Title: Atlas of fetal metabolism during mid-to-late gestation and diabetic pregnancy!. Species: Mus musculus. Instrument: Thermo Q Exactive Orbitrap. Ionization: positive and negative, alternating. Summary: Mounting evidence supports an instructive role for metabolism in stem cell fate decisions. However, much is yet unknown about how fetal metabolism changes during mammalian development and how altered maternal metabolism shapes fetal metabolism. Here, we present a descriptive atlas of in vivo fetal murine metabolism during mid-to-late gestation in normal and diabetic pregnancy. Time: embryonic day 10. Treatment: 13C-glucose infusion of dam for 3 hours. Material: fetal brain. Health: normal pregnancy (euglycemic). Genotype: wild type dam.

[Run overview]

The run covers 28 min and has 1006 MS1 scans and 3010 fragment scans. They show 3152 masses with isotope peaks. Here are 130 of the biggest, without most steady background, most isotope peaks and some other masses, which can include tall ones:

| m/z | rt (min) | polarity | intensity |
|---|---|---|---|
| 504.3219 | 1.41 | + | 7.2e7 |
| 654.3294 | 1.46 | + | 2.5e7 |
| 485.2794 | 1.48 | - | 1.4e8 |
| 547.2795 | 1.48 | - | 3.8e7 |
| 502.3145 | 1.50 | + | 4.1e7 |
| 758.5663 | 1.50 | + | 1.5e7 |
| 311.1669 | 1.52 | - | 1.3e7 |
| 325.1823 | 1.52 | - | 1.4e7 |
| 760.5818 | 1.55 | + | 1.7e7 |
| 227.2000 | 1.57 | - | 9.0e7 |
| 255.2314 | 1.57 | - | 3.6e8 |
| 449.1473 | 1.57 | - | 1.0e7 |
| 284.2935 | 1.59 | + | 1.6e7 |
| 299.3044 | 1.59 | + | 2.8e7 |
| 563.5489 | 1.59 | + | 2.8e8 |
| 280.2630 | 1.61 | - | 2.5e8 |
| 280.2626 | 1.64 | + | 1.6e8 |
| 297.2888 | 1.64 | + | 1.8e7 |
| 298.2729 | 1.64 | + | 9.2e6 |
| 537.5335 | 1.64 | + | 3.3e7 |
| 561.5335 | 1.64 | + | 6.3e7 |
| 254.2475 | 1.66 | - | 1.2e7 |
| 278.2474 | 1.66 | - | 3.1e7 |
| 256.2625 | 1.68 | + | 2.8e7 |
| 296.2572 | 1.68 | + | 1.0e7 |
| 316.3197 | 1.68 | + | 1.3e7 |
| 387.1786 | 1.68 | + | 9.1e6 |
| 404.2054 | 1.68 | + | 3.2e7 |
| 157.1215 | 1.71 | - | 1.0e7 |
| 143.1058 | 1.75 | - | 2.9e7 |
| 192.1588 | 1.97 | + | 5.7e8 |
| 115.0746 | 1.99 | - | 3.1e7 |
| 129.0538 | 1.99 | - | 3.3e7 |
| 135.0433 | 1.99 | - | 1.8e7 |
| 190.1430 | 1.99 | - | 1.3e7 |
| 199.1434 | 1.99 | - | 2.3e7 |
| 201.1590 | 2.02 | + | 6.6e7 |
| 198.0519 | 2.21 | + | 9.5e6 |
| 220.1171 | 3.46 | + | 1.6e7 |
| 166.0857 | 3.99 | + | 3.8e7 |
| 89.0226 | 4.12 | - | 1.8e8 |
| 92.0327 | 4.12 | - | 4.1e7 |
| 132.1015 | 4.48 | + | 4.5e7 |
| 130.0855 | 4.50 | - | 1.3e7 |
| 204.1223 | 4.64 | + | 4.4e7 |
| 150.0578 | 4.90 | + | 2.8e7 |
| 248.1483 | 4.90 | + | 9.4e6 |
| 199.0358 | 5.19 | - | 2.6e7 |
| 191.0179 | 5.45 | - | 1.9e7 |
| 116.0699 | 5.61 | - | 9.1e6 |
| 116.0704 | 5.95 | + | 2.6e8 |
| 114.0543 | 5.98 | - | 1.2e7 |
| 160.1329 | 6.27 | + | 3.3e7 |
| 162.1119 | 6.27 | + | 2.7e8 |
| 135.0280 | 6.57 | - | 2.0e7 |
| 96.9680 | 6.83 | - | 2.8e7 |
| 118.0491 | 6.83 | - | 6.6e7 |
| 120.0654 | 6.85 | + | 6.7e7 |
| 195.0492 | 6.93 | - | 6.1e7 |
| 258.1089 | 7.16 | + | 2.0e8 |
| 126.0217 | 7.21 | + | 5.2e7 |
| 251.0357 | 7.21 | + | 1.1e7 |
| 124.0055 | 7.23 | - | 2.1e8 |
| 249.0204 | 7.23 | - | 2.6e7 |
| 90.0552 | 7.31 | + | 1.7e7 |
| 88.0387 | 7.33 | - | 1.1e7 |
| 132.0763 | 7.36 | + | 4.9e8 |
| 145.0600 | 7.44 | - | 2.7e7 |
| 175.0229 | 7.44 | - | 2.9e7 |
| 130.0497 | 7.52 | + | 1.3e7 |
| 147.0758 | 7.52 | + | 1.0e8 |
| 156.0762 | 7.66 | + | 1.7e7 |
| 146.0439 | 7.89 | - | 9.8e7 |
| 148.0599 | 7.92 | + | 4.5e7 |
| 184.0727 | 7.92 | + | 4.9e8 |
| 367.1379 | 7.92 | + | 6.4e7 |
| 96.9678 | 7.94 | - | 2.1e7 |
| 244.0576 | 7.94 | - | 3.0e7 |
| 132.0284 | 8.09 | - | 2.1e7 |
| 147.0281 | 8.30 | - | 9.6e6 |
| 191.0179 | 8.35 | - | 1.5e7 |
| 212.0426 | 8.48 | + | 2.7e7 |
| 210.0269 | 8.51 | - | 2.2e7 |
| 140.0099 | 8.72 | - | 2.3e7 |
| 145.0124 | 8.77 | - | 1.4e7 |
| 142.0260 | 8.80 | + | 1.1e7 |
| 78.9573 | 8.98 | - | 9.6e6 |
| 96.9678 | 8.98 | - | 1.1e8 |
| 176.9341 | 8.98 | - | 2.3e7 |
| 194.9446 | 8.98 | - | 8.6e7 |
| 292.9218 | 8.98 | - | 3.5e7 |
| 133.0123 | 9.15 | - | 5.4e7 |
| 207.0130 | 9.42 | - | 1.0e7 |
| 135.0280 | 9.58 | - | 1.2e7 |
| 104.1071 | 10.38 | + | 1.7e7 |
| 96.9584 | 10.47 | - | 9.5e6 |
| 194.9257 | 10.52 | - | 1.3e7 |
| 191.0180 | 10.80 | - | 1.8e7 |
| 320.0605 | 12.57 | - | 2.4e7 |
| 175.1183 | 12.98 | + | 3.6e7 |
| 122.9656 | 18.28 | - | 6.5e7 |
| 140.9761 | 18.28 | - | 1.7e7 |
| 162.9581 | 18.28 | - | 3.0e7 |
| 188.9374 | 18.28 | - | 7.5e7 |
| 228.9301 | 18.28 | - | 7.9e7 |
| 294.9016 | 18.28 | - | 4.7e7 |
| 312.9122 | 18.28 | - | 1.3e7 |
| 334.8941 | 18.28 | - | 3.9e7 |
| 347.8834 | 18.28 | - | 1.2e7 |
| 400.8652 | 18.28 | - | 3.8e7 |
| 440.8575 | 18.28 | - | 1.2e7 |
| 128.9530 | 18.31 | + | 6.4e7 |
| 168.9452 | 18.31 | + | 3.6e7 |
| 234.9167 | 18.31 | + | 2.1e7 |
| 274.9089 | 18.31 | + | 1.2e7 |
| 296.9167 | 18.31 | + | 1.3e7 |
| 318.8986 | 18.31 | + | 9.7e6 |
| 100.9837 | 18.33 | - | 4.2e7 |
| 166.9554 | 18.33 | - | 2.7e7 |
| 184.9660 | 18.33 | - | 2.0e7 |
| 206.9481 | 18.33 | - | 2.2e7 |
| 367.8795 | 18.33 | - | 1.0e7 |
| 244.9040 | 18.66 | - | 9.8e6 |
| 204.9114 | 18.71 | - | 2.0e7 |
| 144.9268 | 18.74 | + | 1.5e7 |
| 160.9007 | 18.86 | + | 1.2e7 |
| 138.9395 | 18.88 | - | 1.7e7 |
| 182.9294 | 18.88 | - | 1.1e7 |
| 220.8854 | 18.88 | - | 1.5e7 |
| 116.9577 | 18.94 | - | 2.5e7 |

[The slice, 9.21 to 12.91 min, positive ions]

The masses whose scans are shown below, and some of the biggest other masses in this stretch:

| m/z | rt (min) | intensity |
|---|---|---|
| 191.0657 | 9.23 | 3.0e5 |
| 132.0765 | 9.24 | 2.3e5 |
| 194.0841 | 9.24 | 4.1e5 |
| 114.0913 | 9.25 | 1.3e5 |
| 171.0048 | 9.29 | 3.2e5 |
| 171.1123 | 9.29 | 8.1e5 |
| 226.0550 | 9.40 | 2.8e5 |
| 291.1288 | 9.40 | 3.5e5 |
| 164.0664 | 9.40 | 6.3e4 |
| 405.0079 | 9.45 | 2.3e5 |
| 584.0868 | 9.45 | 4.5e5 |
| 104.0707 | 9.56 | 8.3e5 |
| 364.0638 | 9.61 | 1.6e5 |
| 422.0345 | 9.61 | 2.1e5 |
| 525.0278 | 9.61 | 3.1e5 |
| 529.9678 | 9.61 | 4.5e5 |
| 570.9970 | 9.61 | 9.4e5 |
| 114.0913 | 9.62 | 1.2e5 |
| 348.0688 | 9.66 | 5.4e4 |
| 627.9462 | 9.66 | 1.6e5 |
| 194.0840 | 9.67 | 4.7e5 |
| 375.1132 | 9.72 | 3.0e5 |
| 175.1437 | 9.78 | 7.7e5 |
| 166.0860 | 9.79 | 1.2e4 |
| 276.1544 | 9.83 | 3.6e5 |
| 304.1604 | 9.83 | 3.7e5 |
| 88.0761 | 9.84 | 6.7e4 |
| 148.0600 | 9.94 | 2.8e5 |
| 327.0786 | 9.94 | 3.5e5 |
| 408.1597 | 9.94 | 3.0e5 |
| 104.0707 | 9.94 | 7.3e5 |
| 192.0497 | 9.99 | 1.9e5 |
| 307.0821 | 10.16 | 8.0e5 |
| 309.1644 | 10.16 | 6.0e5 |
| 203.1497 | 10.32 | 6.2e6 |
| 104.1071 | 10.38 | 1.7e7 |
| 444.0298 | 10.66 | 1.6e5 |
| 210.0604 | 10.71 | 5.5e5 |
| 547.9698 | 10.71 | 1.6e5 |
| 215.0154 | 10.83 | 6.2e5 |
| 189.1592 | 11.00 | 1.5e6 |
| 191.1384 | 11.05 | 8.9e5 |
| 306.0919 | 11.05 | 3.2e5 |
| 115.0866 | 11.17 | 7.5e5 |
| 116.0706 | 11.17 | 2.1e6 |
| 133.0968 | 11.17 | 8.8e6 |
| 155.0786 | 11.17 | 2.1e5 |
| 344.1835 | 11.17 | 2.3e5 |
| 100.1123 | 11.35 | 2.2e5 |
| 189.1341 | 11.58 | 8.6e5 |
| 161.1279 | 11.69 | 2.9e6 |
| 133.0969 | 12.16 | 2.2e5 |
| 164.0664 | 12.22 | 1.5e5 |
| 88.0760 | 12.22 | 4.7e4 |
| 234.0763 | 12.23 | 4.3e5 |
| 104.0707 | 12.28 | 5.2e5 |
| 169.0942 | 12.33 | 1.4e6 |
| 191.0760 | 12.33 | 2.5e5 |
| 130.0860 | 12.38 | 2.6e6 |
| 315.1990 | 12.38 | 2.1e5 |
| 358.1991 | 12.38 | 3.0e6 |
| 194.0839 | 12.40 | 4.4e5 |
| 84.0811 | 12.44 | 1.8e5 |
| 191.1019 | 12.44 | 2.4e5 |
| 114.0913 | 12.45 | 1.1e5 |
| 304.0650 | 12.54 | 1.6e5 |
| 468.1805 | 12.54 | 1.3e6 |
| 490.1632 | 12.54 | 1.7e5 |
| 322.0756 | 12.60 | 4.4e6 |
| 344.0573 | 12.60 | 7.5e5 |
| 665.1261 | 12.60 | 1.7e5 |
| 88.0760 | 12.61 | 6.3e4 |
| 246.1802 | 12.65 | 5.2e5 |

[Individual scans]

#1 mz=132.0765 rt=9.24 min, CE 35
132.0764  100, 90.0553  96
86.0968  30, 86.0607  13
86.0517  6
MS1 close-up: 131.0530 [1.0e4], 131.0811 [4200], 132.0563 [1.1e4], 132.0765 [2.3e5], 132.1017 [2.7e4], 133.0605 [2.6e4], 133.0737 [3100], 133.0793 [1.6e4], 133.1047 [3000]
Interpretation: Tentatively Creatine, CN(CC(=O)O)C(=N)N (C4H9N3O2, [M+H]+). Class: Carboxylic acids and derivatives.
Candidates for C4H9N3O2 [M+H]+, with the chance of each: Creatine, CN(CC(=O)O)C(=N)N, p=0.68 | other, p=0.32

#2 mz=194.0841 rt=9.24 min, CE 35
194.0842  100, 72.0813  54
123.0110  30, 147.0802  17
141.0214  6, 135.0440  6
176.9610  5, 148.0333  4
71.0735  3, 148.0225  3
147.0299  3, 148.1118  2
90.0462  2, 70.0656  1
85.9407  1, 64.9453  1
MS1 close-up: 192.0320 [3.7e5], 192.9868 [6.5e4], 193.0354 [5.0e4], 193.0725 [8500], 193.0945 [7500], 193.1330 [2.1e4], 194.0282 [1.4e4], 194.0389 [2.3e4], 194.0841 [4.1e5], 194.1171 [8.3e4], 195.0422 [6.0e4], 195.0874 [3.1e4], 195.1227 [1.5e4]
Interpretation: Ion formula probably C7H16NO3S+.

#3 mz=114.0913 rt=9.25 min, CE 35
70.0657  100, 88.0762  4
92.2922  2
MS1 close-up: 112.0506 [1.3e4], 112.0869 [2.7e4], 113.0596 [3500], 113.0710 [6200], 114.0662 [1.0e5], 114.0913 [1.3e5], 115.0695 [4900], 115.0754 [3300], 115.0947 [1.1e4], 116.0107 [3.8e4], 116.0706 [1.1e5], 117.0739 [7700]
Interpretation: Ion C6H12NO+, likely [M+H]+ of C6H11NO; structure open.
Candidates for C6H13NO2 [M+H-H2O]+, with the chance of each: 4-(2-Hydroxyethyl)morpholine, OCCN1CCOCC1, p=0.16 | other, p=0.84

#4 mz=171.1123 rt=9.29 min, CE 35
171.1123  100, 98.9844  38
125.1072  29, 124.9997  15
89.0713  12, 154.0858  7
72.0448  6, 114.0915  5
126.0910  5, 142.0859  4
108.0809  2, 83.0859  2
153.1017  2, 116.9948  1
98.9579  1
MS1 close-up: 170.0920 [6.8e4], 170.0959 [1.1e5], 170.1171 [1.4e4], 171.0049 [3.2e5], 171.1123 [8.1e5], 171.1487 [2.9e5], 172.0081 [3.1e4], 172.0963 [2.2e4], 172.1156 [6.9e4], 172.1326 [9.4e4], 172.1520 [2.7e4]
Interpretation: The ion is C8H15N2O2+.

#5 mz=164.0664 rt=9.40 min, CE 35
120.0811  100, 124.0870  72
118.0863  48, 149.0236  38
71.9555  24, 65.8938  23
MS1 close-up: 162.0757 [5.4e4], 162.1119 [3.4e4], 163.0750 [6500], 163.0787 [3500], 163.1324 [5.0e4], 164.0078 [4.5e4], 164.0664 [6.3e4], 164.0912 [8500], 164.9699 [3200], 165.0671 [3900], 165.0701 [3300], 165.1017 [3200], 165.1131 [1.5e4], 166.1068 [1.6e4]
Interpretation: Not annotated.

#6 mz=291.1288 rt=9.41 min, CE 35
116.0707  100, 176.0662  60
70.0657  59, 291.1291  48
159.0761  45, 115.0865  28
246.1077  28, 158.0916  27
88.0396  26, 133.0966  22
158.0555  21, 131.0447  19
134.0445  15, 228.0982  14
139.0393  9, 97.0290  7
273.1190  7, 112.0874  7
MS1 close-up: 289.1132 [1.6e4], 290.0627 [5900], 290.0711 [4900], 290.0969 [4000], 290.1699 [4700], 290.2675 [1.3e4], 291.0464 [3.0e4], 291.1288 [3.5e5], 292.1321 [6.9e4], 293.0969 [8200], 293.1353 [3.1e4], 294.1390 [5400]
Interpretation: Fragment formulas: 176.0662 C5H10N3O4+, 116.0707 C5H10NO2+. C10H18N4O6, seen as [M+H]+; assigned to Argininosuccinic acid, N=C(NCCCC(N)C(=O)O)NC(CC(=O)O)C(=O)O.
Candidates for C10H18N4O6 [M+H]+, with the chance of each: Argininosuccinic acid, N=C(NCCCC(N)C(=O)O)NC(CC(=O)O)C(=O)O, p=0.99 | other, p=0.01

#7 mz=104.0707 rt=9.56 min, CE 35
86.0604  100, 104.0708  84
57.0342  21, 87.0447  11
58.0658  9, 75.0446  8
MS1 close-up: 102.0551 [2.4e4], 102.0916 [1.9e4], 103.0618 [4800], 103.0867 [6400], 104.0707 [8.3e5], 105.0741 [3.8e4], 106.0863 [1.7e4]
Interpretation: Tentatively 3-aminoisobutanoic acid, CC(CN)C(=O)O (C4H9NO2, [M+H]+).
Candidates for C4H9NO2 [M+H]+, with the chance of each: 3-aminoisobutanoic acid, CC(CN)C(=O)O, p=0.62 | other, p=0.38

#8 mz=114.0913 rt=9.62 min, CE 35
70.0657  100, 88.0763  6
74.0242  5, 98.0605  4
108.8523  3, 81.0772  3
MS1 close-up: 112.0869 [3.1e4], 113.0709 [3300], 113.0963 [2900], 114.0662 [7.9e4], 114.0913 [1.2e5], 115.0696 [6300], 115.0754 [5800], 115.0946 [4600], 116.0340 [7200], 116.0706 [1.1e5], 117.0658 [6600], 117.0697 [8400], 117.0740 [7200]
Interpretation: Ion C6H12NO+, likely [M+H]+ of C6H11NO; structure open.
Candidates for C6H11NO [M+H]+, with the chance of each: 2,4,5-trimethyl-2,5-dihydro-1,3-oxazole, CC1=NC(C)OC1C, p=0.15 | other, p=0.85

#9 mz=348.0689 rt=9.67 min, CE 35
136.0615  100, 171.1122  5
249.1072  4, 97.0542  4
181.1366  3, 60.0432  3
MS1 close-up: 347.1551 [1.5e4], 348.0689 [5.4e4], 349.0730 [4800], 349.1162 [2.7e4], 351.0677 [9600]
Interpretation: Ion C10H15N5O7P+, likely [M+H]+ of C10H14N5O7P; structure open.
Candidates for C10H14N5O7P [M+H]+, with the chance of each: 2'-Adenylic acid, Nc1ncnc2c1ncn2C1OC(CO)C(O)C1OP(=O)(O)O, p=0.28 | 3'-AMP, Nc1ncnc2c1ncn2C1OC(CO)C(OP(=O)(O)O)C1O, p=0.04 | adenosine 5'-monophosphate, Nc1ncnc2c1ncn2C1OC(COP(=O)(O)O)C(O)C1O, p=0.03 | other, p=0.65

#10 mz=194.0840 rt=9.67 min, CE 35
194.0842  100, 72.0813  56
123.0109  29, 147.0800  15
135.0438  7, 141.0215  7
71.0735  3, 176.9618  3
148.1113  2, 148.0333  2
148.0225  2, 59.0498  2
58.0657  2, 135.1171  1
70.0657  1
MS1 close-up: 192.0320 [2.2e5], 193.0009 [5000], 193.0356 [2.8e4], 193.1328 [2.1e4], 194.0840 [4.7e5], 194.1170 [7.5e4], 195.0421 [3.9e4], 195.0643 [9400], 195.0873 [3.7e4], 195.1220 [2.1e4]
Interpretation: Fragment formulas: 123.0109 C3H7O3S+, 72.0813 C4H10N+. Ion formula probably C7H16NO3S+.

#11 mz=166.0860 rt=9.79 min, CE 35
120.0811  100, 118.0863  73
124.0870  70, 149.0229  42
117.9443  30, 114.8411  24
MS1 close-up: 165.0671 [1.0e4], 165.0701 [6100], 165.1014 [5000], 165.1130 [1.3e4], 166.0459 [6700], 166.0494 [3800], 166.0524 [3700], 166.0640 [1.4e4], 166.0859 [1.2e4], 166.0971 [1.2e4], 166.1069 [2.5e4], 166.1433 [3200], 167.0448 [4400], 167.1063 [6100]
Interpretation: Ion C9H12NO2+, likely [M+H]+ of C9H11NO2; structure open. The spectrum may be mixed.

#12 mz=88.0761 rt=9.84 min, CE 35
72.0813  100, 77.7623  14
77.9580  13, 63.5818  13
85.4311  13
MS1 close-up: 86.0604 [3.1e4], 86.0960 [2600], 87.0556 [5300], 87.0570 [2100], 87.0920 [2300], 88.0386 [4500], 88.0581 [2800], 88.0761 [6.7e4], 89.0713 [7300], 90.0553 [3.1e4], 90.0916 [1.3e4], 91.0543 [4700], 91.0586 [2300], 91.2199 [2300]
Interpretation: The ion is C4H10NO+. A better scan would help confirm this.

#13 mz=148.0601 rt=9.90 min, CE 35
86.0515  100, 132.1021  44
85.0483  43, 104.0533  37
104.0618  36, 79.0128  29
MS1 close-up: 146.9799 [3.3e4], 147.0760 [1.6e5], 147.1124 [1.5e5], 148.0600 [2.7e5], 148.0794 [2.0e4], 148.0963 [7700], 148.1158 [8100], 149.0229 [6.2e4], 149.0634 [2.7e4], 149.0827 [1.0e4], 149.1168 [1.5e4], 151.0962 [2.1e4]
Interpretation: The ion is C5H10NO4+. Much of the strong signal is not assigned to this ion.

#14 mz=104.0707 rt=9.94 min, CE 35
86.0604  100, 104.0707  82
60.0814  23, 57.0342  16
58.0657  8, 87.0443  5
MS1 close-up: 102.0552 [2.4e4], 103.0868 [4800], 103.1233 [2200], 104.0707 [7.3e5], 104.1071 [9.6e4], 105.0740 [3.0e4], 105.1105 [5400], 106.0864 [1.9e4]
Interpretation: Fragment formulas: 86.0604 C4H8NO+, 60.0814 C3H10N+, 57.0342 C3H5O+. Tentatively 3-aminoisobutanoic acid, CC(CN)C(=O)O (C4H9NO2, [M+H]+).
Candidates for C4H9NO2 [M+H]+, with the chance of each: 3-aminoisobutanoic acid, CC(CN)C(=O)O, p=0.62 | other, p=0.38

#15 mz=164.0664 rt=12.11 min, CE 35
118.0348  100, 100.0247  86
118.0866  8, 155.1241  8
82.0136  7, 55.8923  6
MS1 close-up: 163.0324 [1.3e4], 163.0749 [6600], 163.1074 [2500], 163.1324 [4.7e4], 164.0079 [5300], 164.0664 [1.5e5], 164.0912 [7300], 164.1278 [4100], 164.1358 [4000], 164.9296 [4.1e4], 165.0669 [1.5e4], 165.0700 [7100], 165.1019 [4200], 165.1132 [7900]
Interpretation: Reads as magnesium adduct ion (MgC6H10N3O+).

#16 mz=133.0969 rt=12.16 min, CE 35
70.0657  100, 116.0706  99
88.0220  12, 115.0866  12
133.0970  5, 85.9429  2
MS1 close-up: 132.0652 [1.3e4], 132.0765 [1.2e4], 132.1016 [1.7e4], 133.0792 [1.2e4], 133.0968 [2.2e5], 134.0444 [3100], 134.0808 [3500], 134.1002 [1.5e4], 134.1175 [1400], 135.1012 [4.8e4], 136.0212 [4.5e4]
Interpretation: Likely Ornithine, NCCCC(N)C(=O)O (C5H12N2O2, [M+H]+).
Candidates for C5H12N2O2 [M+H]+, with the chance of each: Ornithine, NCCCC(N)C(=O)O, p=0.83 | other, p=0.17

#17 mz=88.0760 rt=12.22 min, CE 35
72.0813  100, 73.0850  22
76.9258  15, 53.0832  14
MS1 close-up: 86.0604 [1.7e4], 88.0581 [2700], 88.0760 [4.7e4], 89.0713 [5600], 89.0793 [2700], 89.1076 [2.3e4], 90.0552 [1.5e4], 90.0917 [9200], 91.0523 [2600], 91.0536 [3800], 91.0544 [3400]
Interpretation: The ion is C4H10NO+. A better scan would help confirm this.

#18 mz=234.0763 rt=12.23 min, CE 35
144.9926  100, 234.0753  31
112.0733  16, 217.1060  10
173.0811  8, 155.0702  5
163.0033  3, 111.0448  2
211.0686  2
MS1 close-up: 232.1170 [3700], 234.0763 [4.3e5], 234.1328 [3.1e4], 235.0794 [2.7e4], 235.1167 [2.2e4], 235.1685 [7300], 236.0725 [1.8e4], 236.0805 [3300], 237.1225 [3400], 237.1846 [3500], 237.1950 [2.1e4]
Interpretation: Fragment formulas: 144.9926 C3H6NaO3S+, 112.0733 C4H11NNaO+. Tentatively C[N+](C)(CCO)CCCS(=O)(=O)[O-] (C7H17NO4S, [M+Na]+).
Candidates for C7H17NO4S [M+Na]+, with the chance of each: C[N+](C)(CCO)CCCS(=O)(=O)[O-], p=0.59 | other, p=0.41

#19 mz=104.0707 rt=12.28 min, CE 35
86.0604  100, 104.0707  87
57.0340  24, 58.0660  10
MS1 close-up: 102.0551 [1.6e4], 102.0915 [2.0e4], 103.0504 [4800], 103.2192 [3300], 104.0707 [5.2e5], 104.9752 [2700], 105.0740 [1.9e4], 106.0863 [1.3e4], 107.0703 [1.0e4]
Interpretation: Tentatively 3-aminoisobutanoic acid, CC(CN)C(=O)O (C4H9NO2, [M+H]+).
Candidates for C4H9NO2 [M+H]+, with the chance of each: 3-aminoisobutanoic acid, CC(CN)C(=O)O, p=0.62 | other, p=0.38

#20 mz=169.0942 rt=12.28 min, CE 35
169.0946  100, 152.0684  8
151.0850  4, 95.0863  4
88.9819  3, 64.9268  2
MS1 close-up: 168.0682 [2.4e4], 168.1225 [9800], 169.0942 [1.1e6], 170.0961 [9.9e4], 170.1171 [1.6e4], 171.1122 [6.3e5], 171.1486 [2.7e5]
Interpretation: Ion formula probably C6H14N2NaO2+.

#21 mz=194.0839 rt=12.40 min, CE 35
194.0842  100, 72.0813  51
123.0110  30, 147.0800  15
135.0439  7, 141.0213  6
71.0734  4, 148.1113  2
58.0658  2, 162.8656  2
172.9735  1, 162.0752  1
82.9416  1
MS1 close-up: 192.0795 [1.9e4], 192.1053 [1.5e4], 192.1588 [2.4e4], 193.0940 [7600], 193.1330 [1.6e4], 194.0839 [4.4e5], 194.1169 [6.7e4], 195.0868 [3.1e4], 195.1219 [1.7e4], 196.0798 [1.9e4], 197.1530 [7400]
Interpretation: Ion formula probably C7H16NO3S+.

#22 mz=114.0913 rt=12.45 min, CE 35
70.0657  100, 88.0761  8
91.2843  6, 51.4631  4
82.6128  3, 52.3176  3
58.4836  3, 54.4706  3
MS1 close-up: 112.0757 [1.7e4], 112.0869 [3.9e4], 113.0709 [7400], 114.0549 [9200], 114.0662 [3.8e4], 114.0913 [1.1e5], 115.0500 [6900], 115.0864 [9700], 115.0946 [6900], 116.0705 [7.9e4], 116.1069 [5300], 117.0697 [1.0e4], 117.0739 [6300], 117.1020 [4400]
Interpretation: Assigned ions: 88.0761 C4H10NO+, 70.0657 C4H8N+. Ion C6H12NO+, likely [M+H]+ of C6H11NO; structure open.
Candidates for C6H13NO2 [M+H-H2O]+, with the chance of each: 4-(2-Hydroxyethyl)morpholine, OCCN1CCOCC1, p=0.16 | other, p=0.84

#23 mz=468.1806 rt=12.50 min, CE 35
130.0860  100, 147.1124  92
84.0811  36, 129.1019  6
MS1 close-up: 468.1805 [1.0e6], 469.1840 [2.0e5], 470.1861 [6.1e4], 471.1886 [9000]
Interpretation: Low-mass fragments fit 147.1124 C6H15N2O2+, 84.0811 C5H10N+. Possible markers: 84.0811 (lysine or pipecolate immonium).

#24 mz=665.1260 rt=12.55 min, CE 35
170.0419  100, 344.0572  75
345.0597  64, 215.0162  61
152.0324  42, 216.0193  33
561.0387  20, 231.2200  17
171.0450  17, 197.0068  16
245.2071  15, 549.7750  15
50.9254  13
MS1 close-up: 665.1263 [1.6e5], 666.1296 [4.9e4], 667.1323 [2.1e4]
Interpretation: Fragment formulas: 170.0419 C5H9NNaO4+, 152.0324 C5H7NNaO3+. Ion formula probably C22H30N2NaO20+.

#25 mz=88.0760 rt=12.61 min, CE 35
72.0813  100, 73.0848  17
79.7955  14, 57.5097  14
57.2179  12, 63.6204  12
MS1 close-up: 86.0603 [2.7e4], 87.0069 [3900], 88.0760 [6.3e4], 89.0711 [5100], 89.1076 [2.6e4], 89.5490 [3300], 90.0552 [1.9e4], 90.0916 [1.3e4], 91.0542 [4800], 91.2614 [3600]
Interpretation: The ion is C4H10NO+.

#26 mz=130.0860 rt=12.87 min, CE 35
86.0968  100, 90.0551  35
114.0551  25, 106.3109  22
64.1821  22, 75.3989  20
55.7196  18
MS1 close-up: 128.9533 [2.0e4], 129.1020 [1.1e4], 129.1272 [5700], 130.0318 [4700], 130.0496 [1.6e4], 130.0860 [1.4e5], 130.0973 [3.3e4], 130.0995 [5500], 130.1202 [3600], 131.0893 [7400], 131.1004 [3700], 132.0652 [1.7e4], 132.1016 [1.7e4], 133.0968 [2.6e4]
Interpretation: Assigned ions: 114.0551 C5H8NO2+, 90.0551 C3H8NO2+, 86.0968 C5H12N+. The ion is C6H12NO2+.

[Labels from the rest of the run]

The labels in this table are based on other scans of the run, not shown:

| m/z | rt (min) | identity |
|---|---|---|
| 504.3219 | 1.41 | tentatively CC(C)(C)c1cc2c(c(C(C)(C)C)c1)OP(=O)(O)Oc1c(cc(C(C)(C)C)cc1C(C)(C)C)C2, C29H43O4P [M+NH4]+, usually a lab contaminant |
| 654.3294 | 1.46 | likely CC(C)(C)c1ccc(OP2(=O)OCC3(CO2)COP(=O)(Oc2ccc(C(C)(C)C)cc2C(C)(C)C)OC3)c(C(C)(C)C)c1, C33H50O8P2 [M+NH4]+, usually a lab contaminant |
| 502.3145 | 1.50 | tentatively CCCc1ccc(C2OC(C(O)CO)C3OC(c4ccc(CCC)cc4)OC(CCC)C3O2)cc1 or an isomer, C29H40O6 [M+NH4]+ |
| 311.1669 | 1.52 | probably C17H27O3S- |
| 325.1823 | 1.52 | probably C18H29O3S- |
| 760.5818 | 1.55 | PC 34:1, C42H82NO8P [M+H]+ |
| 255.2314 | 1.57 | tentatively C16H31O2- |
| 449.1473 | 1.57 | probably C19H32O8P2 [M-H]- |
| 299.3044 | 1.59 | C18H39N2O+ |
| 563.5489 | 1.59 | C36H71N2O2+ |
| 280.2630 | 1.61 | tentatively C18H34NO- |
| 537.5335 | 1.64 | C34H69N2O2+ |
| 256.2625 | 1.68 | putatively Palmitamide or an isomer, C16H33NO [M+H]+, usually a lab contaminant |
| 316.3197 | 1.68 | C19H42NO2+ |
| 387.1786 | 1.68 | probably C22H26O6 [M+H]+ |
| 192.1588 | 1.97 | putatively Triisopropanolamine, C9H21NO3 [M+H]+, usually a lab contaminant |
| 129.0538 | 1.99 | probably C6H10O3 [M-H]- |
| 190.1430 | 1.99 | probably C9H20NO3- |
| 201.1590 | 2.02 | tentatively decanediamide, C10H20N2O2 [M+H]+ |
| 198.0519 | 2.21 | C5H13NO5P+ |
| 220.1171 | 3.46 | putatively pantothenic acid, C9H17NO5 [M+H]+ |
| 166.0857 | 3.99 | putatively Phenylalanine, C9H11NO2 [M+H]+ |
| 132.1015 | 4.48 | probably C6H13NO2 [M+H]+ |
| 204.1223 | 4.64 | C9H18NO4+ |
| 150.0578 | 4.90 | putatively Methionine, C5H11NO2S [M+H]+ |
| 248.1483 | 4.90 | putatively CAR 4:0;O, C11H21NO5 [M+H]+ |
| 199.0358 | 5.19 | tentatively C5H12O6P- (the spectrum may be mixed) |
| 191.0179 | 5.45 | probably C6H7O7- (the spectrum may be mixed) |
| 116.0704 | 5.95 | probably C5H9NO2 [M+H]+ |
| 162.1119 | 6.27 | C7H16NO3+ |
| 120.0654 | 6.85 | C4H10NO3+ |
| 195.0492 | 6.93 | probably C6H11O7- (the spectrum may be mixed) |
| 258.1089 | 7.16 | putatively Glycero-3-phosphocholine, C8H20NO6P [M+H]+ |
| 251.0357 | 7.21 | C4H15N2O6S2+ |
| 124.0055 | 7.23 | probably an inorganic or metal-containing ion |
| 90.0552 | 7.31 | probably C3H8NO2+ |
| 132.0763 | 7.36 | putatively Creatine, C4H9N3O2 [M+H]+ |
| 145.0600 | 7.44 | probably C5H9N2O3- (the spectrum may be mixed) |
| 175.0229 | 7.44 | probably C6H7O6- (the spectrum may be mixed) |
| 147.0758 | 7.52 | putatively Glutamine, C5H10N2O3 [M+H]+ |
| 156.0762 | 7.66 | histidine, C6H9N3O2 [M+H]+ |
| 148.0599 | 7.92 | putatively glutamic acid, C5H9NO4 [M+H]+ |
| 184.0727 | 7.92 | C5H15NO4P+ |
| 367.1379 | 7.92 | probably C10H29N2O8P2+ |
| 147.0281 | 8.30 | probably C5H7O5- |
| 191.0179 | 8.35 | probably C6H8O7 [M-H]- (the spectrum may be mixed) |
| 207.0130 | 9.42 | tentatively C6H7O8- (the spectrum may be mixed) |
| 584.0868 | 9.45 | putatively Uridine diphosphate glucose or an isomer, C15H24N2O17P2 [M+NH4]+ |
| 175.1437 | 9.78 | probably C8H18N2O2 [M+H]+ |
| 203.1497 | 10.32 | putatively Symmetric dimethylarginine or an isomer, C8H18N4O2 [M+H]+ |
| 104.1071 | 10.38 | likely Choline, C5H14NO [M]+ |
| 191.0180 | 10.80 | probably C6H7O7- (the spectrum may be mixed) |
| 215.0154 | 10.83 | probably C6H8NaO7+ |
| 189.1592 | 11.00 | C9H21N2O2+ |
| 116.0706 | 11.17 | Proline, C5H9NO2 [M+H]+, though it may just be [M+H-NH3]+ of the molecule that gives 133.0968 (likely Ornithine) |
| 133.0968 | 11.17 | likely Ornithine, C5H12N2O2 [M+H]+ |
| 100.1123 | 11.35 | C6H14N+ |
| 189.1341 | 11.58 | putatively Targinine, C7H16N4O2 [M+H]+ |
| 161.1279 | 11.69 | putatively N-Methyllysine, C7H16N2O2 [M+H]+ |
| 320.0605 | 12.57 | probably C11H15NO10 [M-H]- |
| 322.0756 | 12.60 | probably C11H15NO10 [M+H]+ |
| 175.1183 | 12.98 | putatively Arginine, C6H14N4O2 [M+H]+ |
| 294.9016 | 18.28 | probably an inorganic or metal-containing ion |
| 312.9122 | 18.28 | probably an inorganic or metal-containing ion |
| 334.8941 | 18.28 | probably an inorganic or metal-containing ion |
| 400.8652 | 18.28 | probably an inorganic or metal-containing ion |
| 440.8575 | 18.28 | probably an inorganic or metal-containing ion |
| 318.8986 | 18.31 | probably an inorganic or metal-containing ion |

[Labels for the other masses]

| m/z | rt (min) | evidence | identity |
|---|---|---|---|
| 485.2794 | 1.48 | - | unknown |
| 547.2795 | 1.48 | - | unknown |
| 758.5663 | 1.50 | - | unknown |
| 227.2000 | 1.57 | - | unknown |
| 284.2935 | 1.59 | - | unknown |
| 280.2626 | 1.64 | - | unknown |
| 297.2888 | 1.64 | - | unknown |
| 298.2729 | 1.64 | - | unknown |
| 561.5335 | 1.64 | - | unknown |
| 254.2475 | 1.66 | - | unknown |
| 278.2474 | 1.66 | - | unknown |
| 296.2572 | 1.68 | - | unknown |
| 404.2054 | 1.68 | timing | probably [M+NH4]+ of the molecule that gives 387.1786 (C22H26O6) |
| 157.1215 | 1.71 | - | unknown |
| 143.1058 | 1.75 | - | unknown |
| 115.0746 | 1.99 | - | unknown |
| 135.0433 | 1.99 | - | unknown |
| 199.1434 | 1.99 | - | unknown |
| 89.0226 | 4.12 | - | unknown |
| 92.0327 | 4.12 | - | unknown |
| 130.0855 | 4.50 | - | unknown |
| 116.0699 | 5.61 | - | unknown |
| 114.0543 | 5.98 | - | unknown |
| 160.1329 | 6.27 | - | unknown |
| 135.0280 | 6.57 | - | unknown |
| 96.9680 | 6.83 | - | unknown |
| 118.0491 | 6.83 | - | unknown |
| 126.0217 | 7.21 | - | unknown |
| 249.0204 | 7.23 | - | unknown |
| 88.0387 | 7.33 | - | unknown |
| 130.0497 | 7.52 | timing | probably [M+H-NH3]+ of the molecule that gives 147.0758 (putatively Glutamine) |
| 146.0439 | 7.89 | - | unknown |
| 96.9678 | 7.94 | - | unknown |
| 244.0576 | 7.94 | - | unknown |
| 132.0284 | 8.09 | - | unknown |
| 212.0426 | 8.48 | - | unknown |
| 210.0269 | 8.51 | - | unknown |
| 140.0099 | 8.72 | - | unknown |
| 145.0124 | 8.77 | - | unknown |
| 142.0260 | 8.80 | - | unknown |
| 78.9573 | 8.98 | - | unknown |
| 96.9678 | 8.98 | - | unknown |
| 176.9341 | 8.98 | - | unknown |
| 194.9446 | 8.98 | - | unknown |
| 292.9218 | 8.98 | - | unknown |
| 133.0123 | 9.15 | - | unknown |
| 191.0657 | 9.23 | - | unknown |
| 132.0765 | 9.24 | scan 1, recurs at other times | tentatively Creatine, C4H9N3O2 [M+H]+ (perhaps background, or a peak's tail) |
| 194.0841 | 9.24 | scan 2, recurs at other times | tentatively C7H16NO3S+ (perhaps background, or a peak's tail) |
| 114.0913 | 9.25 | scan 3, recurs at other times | probably C6H11NO [M+H]+ (perhaps background, or a peak's tail) |
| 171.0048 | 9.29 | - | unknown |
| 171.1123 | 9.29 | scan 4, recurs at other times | C8H15N2O2+ (perhaps background, or a peak's tail) |
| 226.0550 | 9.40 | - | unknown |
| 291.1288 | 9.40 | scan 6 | Argininosuccinic acid, C10H18N4O6 [M+H]+ |
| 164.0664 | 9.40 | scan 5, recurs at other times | unknown (perhaps background, or a peak's tail) |
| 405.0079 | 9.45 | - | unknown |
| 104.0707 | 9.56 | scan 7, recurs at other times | tentatively 3-aminoisobutanoic acid, C4H9NO2 [M+H]+ (perhaps background, or a peak's tail) |
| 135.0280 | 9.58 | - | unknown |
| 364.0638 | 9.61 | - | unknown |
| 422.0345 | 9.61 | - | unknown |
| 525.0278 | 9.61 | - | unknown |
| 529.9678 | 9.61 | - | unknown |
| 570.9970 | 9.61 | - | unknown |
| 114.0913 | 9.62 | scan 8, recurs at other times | probably C6H11NO [M+H]+ (perhaps background, or a peak's tail) |
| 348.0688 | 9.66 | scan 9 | probably C10H14N5O7P [M+H]+ |
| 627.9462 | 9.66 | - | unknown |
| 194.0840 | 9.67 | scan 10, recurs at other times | tentatively C7H16NO3S+ (perhaps background, or a peak's tail) |
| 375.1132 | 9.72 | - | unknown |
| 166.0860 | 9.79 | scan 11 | probably C9H11NO2 [M+H]+ (the spectrum may be mixed) |
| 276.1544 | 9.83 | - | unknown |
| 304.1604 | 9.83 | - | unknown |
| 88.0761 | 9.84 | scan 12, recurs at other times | probably C4H10NO+ (perhaps background, or a peak's tail) |
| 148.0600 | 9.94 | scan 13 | probably C5H10NO4+ (the spectrum may be mixed) |
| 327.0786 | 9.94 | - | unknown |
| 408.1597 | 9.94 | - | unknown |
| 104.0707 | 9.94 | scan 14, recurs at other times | tentatively 3-aminoisobutanoic acid, C4H9NO2 [M+H]+ (perhaps background, or a peak's tail) |
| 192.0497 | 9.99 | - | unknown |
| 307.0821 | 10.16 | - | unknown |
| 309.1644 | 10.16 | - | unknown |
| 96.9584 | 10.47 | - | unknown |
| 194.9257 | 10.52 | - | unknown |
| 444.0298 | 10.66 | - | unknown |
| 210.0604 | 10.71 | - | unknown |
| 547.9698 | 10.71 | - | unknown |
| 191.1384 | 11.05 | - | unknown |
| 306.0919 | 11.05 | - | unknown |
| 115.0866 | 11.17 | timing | probably [M+H-H2O]+ of the molecule that gives 133.0968 (likely Ornithine) |
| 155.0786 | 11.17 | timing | probably [M+Na]+ of the molecule that gives 133.0968 (likely Ornithine) |
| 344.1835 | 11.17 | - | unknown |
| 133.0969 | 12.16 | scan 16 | likely Ornithine, C5H12N2O2 [M+H]+ |
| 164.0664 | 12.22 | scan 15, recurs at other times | probably a magnesium adduct ion (perhaps background, or a peak's tail) |
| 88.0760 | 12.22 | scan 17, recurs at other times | probably C4H10NO+ (perhaps background, or a peak's tail) |
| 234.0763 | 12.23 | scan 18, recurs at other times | tentatively C[N+](C)(CCO)CCCS(=O)(=O)[O-], C7H17NO4S [M+Na]+, usually a lab contaminant (perhaps background, or a peak's tail) |
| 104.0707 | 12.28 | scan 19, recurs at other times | tentatively 3-aminoisobutanoic acid, C4H9NO2 [M+H]+ (perhaps background, or a peak's tail) |
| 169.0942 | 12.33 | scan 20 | tentatively C6H14N2NaO2+, which with 191.0760 and 315.1990 fits [M+Na]+ of C6H14N2O2 |
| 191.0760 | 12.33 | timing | probably [M+2Na-H]+ of the molecule that gives 169.0942 (tentatively C6H14N2O2) |
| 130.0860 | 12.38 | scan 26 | C6H12NO2+ |
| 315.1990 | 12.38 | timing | probably [2M+Na]+ of the molecule that gives 169.0942 (tentatively C6H14N2O2) |
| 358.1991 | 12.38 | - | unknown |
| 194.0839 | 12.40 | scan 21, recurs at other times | tentatively C7H16NO3S+ (perhaps background, or a peak's tail) |
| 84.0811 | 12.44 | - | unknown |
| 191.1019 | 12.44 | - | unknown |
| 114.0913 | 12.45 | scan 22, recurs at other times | probably C6H11NO [M+H]+ (perhaps background, or a peak's tail) |
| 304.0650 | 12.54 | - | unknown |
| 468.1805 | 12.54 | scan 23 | unknown |
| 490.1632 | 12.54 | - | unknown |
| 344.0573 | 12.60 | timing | probably [M+Na]+ of the molecule that gives 322.0756 (C11H15NO10) |
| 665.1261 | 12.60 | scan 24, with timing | probably [2M+Na]+ of the molecule that gives 322.0756 (C11H15NO10) |
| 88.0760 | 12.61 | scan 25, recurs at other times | probably C4H10NO+ (perhaps background, or a peak's tail) |
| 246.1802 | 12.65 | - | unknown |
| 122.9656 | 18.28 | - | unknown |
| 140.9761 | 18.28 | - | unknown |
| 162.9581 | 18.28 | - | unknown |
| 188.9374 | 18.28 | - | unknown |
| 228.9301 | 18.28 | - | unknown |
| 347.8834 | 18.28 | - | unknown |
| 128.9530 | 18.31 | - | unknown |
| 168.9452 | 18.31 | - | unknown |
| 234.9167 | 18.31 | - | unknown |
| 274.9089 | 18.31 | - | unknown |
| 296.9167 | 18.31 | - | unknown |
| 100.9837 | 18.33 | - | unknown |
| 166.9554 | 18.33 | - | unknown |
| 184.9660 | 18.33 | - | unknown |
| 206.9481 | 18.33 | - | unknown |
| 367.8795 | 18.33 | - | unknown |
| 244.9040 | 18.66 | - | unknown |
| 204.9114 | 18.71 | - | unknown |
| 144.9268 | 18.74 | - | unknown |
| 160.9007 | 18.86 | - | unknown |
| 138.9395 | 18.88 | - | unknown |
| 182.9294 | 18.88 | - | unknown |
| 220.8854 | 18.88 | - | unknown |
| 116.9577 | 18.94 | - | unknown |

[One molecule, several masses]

- At 1.68 min, 2 masses probably come from one molecule, C22H26O6: 387.1786 [M+H]+ and 404.2054 [M+NH4]+.
- At 7.52 min, 2 masses probably come from one molecule, putatively Glutamine (C5H10N2O3): 147.0758 [M+H]+ and 130.0497 [M+H-NH3]+.
- At 11.17 min, 3 masses probably come from one molecule, likely Ornithine (C5H12N2O2): 133.0968 [M+H]+, 155.0786 [M+Na]+ and 115.0866 [M+H-H2O]+.
- At 12.33 min, 3 masses probably come from one molecule, C6H14N2O2: 169.0942 [M+Na]+, 191.0760 [M+2Na-H]+ and 315.1990 [2M+Na]+.
- At 12.60 min, 3 masses probably come from one molecule, C11H15NO10: 322.0756 [M+H]+, 344.0573 [M+Na]+ and 665.1261 [2M+Na]+.